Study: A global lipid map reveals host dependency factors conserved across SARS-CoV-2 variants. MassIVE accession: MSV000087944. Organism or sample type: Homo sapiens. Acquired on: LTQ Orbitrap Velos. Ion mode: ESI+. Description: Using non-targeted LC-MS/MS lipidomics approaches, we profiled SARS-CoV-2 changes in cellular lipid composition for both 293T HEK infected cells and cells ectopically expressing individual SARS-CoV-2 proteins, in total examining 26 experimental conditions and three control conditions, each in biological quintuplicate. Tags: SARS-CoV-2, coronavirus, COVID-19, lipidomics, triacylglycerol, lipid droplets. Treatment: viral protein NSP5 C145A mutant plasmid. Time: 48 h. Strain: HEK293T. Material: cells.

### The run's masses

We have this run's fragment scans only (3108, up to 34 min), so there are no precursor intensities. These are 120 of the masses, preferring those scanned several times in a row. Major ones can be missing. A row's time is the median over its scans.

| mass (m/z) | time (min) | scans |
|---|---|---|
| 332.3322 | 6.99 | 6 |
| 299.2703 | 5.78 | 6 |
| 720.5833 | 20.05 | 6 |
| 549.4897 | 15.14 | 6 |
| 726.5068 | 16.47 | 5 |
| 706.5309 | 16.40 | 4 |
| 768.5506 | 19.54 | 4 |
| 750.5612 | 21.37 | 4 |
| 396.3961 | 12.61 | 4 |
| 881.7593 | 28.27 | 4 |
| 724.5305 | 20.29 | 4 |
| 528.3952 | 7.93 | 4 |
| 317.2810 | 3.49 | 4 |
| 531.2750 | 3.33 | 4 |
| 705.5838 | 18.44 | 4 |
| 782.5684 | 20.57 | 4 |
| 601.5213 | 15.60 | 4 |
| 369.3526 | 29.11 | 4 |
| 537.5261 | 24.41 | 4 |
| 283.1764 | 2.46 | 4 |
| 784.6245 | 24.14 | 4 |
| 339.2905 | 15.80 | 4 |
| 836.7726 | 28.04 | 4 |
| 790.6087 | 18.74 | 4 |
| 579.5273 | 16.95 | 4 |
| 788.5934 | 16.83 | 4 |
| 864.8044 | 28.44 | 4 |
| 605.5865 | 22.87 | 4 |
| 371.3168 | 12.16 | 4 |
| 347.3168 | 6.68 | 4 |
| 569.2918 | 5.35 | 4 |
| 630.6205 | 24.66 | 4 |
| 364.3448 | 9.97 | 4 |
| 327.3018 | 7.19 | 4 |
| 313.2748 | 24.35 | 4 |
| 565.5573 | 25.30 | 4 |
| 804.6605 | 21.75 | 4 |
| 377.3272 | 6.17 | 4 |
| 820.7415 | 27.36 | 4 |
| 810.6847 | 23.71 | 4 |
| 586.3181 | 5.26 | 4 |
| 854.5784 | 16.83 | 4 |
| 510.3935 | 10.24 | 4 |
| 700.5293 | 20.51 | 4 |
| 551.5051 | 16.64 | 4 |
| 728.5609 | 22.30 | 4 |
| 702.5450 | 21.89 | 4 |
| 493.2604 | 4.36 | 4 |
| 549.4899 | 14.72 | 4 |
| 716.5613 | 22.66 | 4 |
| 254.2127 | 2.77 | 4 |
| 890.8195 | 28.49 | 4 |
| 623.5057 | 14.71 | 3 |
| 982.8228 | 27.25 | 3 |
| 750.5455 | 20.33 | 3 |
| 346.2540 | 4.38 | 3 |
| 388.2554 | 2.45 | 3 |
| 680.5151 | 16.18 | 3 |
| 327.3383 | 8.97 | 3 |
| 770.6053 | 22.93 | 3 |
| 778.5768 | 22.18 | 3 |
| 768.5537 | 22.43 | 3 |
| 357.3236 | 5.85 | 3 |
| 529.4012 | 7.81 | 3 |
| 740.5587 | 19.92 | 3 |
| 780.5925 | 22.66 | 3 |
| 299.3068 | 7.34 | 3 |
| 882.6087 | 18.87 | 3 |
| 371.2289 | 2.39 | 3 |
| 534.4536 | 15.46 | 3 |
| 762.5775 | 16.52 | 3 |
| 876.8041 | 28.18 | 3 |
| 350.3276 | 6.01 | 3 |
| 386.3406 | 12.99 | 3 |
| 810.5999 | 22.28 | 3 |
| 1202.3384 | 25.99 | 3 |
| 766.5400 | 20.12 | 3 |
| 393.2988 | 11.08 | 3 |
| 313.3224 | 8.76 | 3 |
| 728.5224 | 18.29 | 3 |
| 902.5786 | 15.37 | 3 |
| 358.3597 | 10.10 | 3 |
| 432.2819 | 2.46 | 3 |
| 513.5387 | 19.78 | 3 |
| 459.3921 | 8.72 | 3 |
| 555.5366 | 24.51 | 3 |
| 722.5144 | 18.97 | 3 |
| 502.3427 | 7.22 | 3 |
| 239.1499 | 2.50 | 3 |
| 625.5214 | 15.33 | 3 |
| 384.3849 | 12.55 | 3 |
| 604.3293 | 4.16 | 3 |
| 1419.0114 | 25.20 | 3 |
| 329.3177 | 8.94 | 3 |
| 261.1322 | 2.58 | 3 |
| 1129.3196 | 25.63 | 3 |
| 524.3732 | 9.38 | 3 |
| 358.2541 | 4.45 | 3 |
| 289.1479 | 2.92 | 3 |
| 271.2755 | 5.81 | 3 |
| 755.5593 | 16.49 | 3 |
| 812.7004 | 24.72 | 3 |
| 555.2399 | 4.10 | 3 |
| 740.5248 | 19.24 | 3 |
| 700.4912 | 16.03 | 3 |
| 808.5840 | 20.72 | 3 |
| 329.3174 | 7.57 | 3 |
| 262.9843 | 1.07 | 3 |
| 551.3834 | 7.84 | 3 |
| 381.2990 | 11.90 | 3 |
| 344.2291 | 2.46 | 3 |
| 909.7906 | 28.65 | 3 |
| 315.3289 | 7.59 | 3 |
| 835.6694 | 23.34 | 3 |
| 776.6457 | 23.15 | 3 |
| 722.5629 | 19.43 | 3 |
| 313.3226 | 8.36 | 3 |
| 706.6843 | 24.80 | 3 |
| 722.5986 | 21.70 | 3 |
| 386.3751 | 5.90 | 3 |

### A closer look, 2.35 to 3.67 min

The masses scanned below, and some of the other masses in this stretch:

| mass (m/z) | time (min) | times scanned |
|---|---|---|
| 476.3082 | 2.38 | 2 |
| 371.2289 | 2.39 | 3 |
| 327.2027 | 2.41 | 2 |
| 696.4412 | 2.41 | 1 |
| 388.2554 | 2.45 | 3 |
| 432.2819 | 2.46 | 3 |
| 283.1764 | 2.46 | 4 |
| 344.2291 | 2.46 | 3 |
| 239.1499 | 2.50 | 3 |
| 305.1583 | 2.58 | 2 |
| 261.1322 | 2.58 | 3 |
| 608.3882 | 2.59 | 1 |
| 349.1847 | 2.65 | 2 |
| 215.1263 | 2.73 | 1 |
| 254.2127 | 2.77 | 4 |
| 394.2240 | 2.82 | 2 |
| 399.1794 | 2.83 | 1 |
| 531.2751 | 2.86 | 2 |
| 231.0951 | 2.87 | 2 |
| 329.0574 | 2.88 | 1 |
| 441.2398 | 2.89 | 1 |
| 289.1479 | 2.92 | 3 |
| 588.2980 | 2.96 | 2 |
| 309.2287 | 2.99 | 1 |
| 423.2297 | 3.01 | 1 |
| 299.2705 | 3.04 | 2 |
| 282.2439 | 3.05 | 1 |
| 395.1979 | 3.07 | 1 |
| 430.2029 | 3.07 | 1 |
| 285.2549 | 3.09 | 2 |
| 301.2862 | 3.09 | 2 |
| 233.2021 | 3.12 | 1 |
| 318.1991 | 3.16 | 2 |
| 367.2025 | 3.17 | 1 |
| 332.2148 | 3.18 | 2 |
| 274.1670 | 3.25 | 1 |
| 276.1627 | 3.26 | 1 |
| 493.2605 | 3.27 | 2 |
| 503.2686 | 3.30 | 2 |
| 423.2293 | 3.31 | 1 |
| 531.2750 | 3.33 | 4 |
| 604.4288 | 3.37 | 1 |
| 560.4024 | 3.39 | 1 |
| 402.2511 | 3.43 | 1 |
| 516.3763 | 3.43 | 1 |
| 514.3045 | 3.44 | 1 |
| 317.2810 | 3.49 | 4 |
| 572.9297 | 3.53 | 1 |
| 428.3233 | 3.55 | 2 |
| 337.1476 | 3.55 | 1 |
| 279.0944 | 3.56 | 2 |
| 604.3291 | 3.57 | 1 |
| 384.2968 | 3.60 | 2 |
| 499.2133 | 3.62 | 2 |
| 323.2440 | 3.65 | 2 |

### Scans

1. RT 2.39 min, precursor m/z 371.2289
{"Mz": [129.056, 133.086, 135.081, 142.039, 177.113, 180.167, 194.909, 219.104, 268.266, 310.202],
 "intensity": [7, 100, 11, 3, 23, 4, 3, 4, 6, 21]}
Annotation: Fragment formulas: 177.113 C8H17O4+, 133.086 C6H13O3+. Tentatively Octaethylene glycol, OCCOCCOCCOCCOCCOCCOCCOCCO (C16H34O9, [M+H]+). (p = 0.66).
Ranked candidates for C16H34O9 [M+H]+: 0.66 Octaethylene glycol, OCCOCCOCCOCCOCCOCCOCCOCCO; 0.03 CCOCCOCCOCCOOCCOCCOCCOCCO; 0.31 something else

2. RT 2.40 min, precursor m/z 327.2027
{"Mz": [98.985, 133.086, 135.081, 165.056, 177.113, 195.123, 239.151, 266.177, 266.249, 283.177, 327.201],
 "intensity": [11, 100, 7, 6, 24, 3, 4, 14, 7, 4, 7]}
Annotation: Assigned ions: 177.113 C8H17O4+, 165.056 C9H9O3+, 135.081 C9H11O+, 133.086 C6H13O3+. Best structure, with high confidence: heptaethylene glycol, OCCOCCOCCOCCOCCOCCOCCO (C14H30O8, [M+H]+). (p = 0.91). Class: Organooxygen compounds.
Ranked candidates for C14H30O8 [M+H]+: 0.91 heptaethylene glycol, OCCOCCOCCOCCOCCOCCOCCO; 0.09 something else

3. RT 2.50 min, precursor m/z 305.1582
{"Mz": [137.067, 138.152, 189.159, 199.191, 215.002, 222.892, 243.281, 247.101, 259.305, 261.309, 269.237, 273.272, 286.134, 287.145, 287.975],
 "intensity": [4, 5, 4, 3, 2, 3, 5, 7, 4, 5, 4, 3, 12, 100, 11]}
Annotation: The ion is C12H26NaO7+. This ion alone may not settle the call.

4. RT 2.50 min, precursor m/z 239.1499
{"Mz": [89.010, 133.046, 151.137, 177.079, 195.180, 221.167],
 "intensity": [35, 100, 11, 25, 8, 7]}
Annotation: The ion is C10H23O6+. A better scan would help confirm this. Some main peaks are unassigned, so the spectrum may be mixed.

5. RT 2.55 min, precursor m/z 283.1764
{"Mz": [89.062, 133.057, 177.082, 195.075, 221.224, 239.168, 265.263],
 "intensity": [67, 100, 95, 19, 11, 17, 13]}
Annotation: Tentative composition C12H27O7+. A better scan would help confirm this. Some main peaks are unassigned, so the spectrum may be mixed.

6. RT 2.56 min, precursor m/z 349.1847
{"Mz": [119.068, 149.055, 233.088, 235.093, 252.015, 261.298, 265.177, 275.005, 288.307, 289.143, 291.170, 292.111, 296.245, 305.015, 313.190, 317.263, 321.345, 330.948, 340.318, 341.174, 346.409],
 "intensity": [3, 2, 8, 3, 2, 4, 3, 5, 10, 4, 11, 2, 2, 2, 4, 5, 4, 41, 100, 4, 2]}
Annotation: Tentative composition C14H30NaO8+. This ion alone may not settle the call. Some main peaks are unassigned, so the spectrum may be mixed.

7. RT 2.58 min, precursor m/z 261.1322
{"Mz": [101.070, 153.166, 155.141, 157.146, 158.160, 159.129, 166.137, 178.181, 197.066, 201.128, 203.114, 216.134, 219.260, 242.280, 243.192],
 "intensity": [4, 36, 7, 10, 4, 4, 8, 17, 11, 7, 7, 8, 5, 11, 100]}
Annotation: Tentative composition C10H22NaO6+. A better scan would help confirm this. Some main peaks are unassigned, so the spectrum may be mixed.

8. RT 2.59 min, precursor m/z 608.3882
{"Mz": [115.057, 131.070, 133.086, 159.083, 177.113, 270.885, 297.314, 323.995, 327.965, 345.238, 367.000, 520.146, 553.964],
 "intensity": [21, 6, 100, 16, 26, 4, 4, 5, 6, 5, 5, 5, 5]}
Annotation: Likely HO-PEG13-OH, OCCOCCOCCOCCOCCOCCOCCOCCOCCOCCOCCOCCOCCO (C26H54O14, [M+NH4]+). A better scan would help confirm this. (p = 0.73).
Ranked candidates for C26H54O14 [M+NH4]+: 0.73 HO-PEG13-OH, OCCOCCOCCOCCOCCOCCOCCOCCOCCOCCOCCOCCOCCO; 0.27 something else

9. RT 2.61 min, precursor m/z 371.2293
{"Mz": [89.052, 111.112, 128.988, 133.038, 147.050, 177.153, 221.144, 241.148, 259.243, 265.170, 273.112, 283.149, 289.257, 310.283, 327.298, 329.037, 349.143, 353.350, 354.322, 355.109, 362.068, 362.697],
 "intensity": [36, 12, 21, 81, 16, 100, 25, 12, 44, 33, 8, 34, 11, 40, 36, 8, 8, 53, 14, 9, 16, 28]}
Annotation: The ion is C16H35O9+. A better scan would help confirm this. Some main peaks are unassigned, so the spectrum may be mixed.

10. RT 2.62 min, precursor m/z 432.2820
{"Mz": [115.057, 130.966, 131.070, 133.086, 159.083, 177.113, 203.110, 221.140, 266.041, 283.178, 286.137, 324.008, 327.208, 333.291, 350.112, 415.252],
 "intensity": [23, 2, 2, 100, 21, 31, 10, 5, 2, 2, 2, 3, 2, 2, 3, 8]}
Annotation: Assigned ions: 177.113 C8H17O4+, 133.086 C6H13O3+. Likely Nonaethylene glycol, OCCOCCOCCOCCOCCOCCOCCOCCOCCO (C18H38O10, [M+NH4]+). (p = 0.78). Class: Organooxygen compounds.
Ranked candidates for C18H38O10 [M+NH4]+: 0.78 Nonaethylene glycol, OCCOCCOCCOCCOCCOCCOCCOCCOCCO; 0.22 something else

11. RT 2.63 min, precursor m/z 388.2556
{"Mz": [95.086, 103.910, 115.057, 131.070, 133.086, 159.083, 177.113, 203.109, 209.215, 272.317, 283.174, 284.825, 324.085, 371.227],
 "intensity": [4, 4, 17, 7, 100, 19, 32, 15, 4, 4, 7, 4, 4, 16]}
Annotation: This mass peaks at the same time as that of scan 1, and together they fit one molecule, C16H34O9, as [M+H]+ there and [M+NH4]+ here. Peaks explained: 177.113 C8H17O4+, 133.086 C6H13O3+, 131.070 C6H11O3+. Likely Octaethylene glycol, OCCOCCOCCOCCOCCOCCOCCOCCO (C16H34O9, [M+NH4]+). (p = 0.87). Class: Organooxygen compounds.
Ranked candidates for C16H34O9 [M+NH4]+: 0.87 Octaethylene glycol, OCCOCCOCCOCCOCCOCCOCCOCCO; 0.13 something else

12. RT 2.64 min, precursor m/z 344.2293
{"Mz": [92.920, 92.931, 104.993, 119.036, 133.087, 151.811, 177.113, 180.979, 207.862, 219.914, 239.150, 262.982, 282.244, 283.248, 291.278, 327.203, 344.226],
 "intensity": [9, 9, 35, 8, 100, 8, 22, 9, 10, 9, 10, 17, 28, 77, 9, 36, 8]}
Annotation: This mass peaks at the same time as that of scan 2, and together they fit one molecule, C14H30O8, as [M+H]+ there and [M+NH4]+ here. Best structure, with high confidence: heptaethylene glycol, OCCOCCOCCOCCOCCOCCOCCO (C14H30O8, [M+NH4]+). (p = 0.92). Class: Organooxygen compounds. A better scan would help confirm this.
Ranked candidates for C14H30O8 [M+NH4]+: 0.92 heptaethylene glycol, OCCOCCOCCOCCOCCOCCOCCO; 0.08 something else

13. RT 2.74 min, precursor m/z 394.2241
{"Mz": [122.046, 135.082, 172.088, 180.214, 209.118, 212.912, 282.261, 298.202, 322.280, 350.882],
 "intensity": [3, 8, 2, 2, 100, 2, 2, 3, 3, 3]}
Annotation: Fragments: 209.118 C12H17O3+, 135.082 C9H11O+. Tentative composition C21H32NO6+. (p = 0.82) Class: Benzene and substituted derivatives.

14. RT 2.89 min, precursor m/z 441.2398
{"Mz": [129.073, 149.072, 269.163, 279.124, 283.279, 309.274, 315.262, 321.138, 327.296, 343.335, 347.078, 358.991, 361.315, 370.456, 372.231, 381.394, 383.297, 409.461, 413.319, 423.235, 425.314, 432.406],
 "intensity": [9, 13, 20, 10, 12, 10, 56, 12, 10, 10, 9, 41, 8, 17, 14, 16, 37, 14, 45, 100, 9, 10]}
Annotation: Assigned ions: 279.124 C15H19O5+, 149.072 C8H9N2O+. Tentative composition C25H33N2O5+. Some main peaks are unassigned, so the spectrum may be mixed.

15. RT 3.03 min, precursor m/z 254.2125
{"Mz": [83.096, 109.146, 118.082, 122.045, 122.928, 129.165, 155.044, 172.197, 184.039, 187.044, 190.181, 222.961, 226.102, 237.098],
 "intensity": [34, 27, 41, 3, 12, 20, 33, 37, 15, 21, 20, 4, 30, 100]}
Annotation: The ion is C15H28NO2+. May be an in-source fragment. Some main peaks are unassigned, so the spectrum may be mixed.

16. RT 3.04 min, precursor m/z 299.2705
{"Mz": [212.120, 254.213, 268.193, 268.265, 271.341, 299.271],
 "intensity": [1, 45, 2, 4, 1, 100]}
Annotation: C17H35N2O2+; most likely C17H34N2O2 as [M+H]+. No structure assigned. (p = 0.81)

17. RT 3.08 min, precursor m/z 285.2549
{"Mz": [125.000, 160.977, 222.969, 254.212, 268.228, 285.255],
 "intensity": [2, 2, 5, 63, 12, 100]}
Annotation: Fragment formulas: 268.228 C16H30NO2+, 254.212 C15H28NO2+. C16H33N2O2+; most likely C16H32N2O2 as [M+H]+. No structure assigned. (p = 0.72)

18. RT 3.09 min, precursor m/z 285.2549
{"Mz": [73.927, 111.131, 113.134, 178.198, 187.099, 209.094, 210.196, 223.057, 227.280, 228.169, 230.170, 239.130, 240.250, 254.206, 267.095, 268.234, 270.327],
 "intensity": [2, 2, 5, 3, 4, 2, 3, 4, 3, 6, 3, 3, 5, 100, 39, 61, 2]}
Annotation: The ion is C16H33N2O2+. A better scan would help confirm this. Some main peaks are unassigned, so the spectrum may be mixed.

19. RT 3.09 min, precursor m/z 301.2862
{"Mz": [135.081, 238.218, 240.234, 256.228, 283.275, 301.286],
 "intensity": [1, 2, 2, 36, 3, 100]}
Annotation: Assigned ions: 283.275 C17H35N2O+, 256.228 C15H30NO2+, 240.234 C15H30NO+. C17H37N2O2+; most likely C17H36N2O2 as [M+H]+. No structure assigned. (p = 0.86)

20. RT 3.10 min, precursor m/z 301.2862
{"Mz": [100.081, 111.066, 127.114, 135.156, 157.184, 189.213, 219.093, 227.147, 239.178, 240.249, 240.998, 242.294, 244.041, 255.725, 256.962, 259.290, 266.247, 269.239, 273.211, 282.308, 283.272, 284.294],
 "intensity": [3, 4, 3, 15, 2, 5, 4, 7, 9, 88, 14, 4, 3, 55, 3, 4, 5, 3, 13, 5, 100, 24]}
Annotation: The ion is C17H37N2O2+. A better scan would help confirm this. Some main peaks are unassigned, so the spectrum may be mixed.

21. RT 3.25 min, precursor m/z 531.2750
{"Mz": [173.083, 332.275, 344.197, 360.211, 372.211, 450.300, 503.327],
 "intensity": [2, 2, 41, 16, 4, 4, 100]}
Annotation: The ion is C30H31N10+. A better scan would help confirm this. Some main peaks are unassigned, so the spectrum may be mixed.

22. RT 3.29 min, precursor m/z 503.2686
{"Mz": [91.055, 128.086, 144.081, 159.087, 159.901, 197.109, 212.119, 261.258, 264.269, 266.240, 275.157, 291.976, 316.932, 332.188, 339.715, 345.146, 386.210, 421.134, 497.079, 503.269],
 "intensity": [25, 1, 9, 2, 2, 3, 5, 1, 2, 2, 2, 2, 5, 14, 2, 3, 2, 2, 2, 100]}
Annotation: Fragments with one fitting formula: 144.081 C10H10N+, 91.055 C7H7+. Often a marker: 91.055 (benzyl or tropylium); isomers are possible.

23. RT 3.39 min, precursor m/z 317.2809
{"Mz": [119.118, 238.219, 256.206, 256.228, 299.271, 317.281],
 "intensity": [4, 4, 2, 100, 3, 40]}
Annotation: Assigned ions: 256.228 C15H30NO2+, 119.118 C5H15N2O+. C17H37N2O3+; most likely C17H36N2O3 as [M+H]+. No structure assigned. (p = 0.85).
Ranked candidates for C17H36N2O3 [M+H]+: 0.08 O=C(CCCCCCCCCCCO)NCCCNCCO (in silico); 0.07 CCCCCCCCCC(O)CC(=O)NCCCNCCO (in silico); 0.85 something else

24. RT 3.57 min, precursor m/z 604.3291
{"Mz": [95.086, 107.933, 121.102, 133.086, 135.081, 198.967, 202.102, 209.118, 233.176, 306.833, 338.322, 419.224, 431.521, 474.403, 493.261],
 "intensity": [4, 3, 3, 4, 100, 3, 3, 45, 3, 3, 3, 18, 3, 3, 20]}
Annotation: Peaks explained: 493.261 C30H37O6+, 419.224 C27H31O4+, 209.118 C12H17O3+, 135.081 C9H11O+, 95.086 C7H11+. Likely CC(C)(c1ccc(O)cc1)c1ccc(OCC(O)COc2ccc(C(C)(C)c3ccc(OCC(O)CO)cc3)cc2)cc1 (C36H42O7, [M+NH4]+). (p = 0.74). Class: Benzene and substituted derivatives.
Ranked candidates for C36H42O7 [M+NH4]+: 0.74 CC(C)(c1ccc(O)cc1)c1ccc(OCC(O)COc2ccc(C(C)(C)c3ccc(OCC(O)CO)cc3)cc2)cc1; 0.04 CC(C)(c1ccc(OCC(O)CO)cc1)c1ccc(Oc2ccc(C(C)(C)c3ccc(OCC(O)CO)cc3)cc2)cc1; 0.22 something else

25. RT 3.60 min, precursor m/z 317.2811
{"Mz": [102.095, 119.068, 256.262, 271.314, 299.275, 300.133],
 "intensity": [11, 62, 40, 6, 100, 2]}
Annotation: The ion is C17H37N2O3+. A better scan would help confirm this.

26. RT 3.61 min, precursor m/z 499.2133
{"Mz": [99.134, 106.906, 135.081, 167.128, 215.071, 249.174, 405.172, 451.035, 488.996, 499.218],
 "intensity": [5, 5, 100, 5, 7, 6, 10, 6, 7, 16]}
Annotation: Candidate ion formulas, none certain: C31H31O6+, score 0.61. If right, neutral C31H30O6, [M+H]+. If C31H31O6+: fragment formulas: 405.172 C25H25O5+, 215.071 C13H11O3+, 135.081 C9H11O+.

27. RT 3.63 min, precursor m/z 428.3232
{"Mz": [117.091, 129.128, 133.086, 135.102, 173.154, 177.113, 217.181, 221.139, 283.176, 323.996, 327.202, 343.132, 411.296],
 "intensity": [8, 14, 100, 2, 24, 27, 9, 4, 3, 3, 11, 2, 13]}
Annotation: Fragments: 177.113 C8H17O4+, 173.154 C10H21O2+, 133.086 C6H13O3+. Tentatively CCCCCCOCCOCCOCCOCCOCCOCCOCCO (C20H42O8, [M+NH4]+). (p = 0.51). Class: Organooxygen compounds.
Ranked candidates for C20H42O8 [M+NH4]+: 0.51 CCCCCCOCCOCCOCCOCCOCCOCCOCCO; 0.10 CCC(C)CCOCCOCCOCCOCCOCCOCCOCCO; 0.06 CC(C)(C)CCOCCOCCOCCOCCOCCOCCOCCO; 0.03 CCCC(C)COCCOCCOCCOCCOCCOCCOCCO; 0.30 something else

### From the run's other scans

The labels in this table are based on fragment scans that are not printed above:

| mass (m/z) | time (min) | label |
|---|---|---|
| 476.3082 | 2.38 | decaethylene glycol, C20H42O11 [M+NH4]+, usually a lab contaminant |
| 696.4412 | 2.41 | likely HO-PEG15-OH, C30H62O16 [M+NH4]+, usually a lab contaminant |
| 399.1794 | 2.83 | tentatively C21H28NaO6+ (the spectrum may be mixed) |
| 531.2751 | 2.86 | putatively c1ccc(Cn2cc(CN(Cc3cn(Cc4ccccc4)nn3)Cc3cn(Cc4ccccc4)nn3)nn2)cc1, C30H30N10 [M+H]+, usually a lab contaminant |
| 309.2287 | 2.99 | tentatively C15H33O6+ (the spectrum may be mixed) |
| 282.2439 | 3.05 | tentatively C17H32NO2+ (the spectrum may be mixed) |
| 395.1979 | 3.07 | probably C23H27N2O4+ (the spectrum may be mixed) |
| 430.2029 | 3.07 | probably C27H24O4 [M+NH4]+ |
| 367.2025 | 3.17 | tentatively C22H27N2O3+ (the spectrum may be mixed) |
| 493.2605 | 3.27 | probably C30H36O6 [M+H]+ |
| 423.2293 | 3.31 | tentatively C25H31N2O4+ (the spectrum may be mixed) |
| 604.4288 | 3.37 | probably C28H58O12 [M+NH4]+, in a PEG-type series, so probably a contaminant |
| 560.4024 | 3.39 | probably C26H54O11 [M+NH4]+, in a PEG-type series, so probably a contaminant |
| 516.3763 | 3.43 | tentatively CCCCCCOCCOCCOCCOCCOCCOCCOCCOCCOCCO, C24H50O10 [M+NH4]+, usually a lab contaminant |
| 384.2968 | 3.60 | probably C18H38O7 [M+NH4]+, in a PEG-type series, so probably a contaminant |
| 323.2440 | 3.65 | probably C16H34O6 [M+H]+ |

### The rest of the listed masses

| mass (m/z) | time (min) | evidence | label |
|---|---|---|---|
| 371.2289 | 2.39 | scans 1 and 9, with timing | probably [M+H]+ of the molecule that gives 388.2554 (likely Octaethylene glycol), usually a lab contaminant |
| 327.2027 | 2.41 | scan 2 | heptaethylene glycol, C14H30O8 [M+H]+, usually a lab contaminant |
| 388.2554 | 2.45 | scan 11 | likely Octaethylene glycol, C16H34O9 [M+NH4]+, usually a lab contaminant |
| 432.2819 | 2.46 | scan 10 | likely Nonaethylene glycol, C18H38O10 [M+NH4]+, usually a lab contaminant |
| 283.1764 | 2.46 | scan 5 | tentatively C12H27O7+ (the spectrum may be mixed) |
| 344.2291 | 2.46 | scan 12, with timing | probably [M+NH4]+ of the molecule that gives 327.2027 (heptaethylene glycol), usually a lab contaminant |
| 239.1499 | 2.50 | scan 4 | probably C10H23O6+ (the spectrum may be mixed) |
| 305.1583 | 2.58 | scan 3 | probably C12H26NaO7+ |
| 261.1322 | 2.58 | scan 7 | tentatively C10H22NaO6+ (the spectrum may be mixed) |
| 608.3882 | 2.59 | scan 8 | likely HO-PEG13-OH, C26H54O14 [M+NH4]+, usually a lab contaminant |
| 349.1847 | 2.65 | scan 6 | tentatively C14H30NaO8+ (the spectrum may be mixed) |
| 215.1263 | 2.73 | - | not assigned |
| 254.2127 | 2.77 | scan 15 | probably C15H28NO2+ (the spectrum may be mixed) |
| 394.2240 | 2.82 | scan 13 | tentatively C21H32NO6+ |
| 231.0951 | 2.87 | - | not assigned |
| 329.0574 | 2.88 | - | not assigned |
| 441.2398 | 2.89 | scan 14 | tentatively C25H33N2O5+ (the spectrum may be mixed) |
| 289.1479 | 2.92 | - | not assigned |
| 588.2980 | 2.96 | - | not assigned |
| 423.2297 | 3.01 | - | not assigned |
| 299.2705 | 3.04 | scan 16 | probably C17H34N2O2 [M+H]+ |
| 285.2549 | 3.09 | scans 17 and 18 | probably C16H32N2O2 [M+H]+ |
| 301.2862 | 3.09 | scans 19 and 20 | probably C17H36N2O2 [M+H]+ |
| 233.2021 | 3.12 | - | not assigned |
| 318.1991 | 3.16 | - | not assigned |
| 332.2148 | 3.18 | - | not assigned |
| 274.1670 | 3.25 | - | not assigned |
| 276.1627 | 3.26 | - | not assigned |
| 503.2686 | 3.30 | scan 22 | not assigned |
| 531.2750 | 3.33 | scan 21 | probably C30H31N10+ (the spectrum may be mixed) |
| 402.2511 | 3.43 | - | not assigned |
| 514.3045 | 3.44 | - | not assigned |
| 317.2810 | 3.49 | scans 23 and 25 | probably C17H36N2O3 [M+H]+ |
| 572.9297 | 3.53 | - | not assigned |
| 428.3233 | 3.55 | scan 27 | tentatively CCCCCCOCCOCCOCCOCCOCCOCCOCCO, C20H42O8 [M+NH4]+, usually a lab contaminant |
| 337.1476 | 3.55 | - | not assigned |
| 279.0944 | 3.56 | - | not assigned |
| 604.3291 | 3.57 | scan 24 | likely CC(C)(c1ccc(O)cc1)c1ccc(OCC(O)COc2ccc(C(C)(C)c3ccc(OCC(O)CO)cc3)cc2)cc1, C36H42O7 [M+NH4]+, usually a lab contaminant |
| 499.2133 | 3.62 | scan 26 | not assigned |

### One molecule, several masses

- At 2.41 min, 2 masses probably come from one molecule, heptaethylene glycol (C14H30O8), usually a lab contaminant: 327.2027 [M+H]+ and 344.2291 [M+NH4]+.
- At 2.45 min, 2 masses probably come from one molecule, likely Octaethylene glycol (C16H34O9), usually a lab contaminant: 388.2554 [M+NH4]+ and 371.2289 [M+H]+.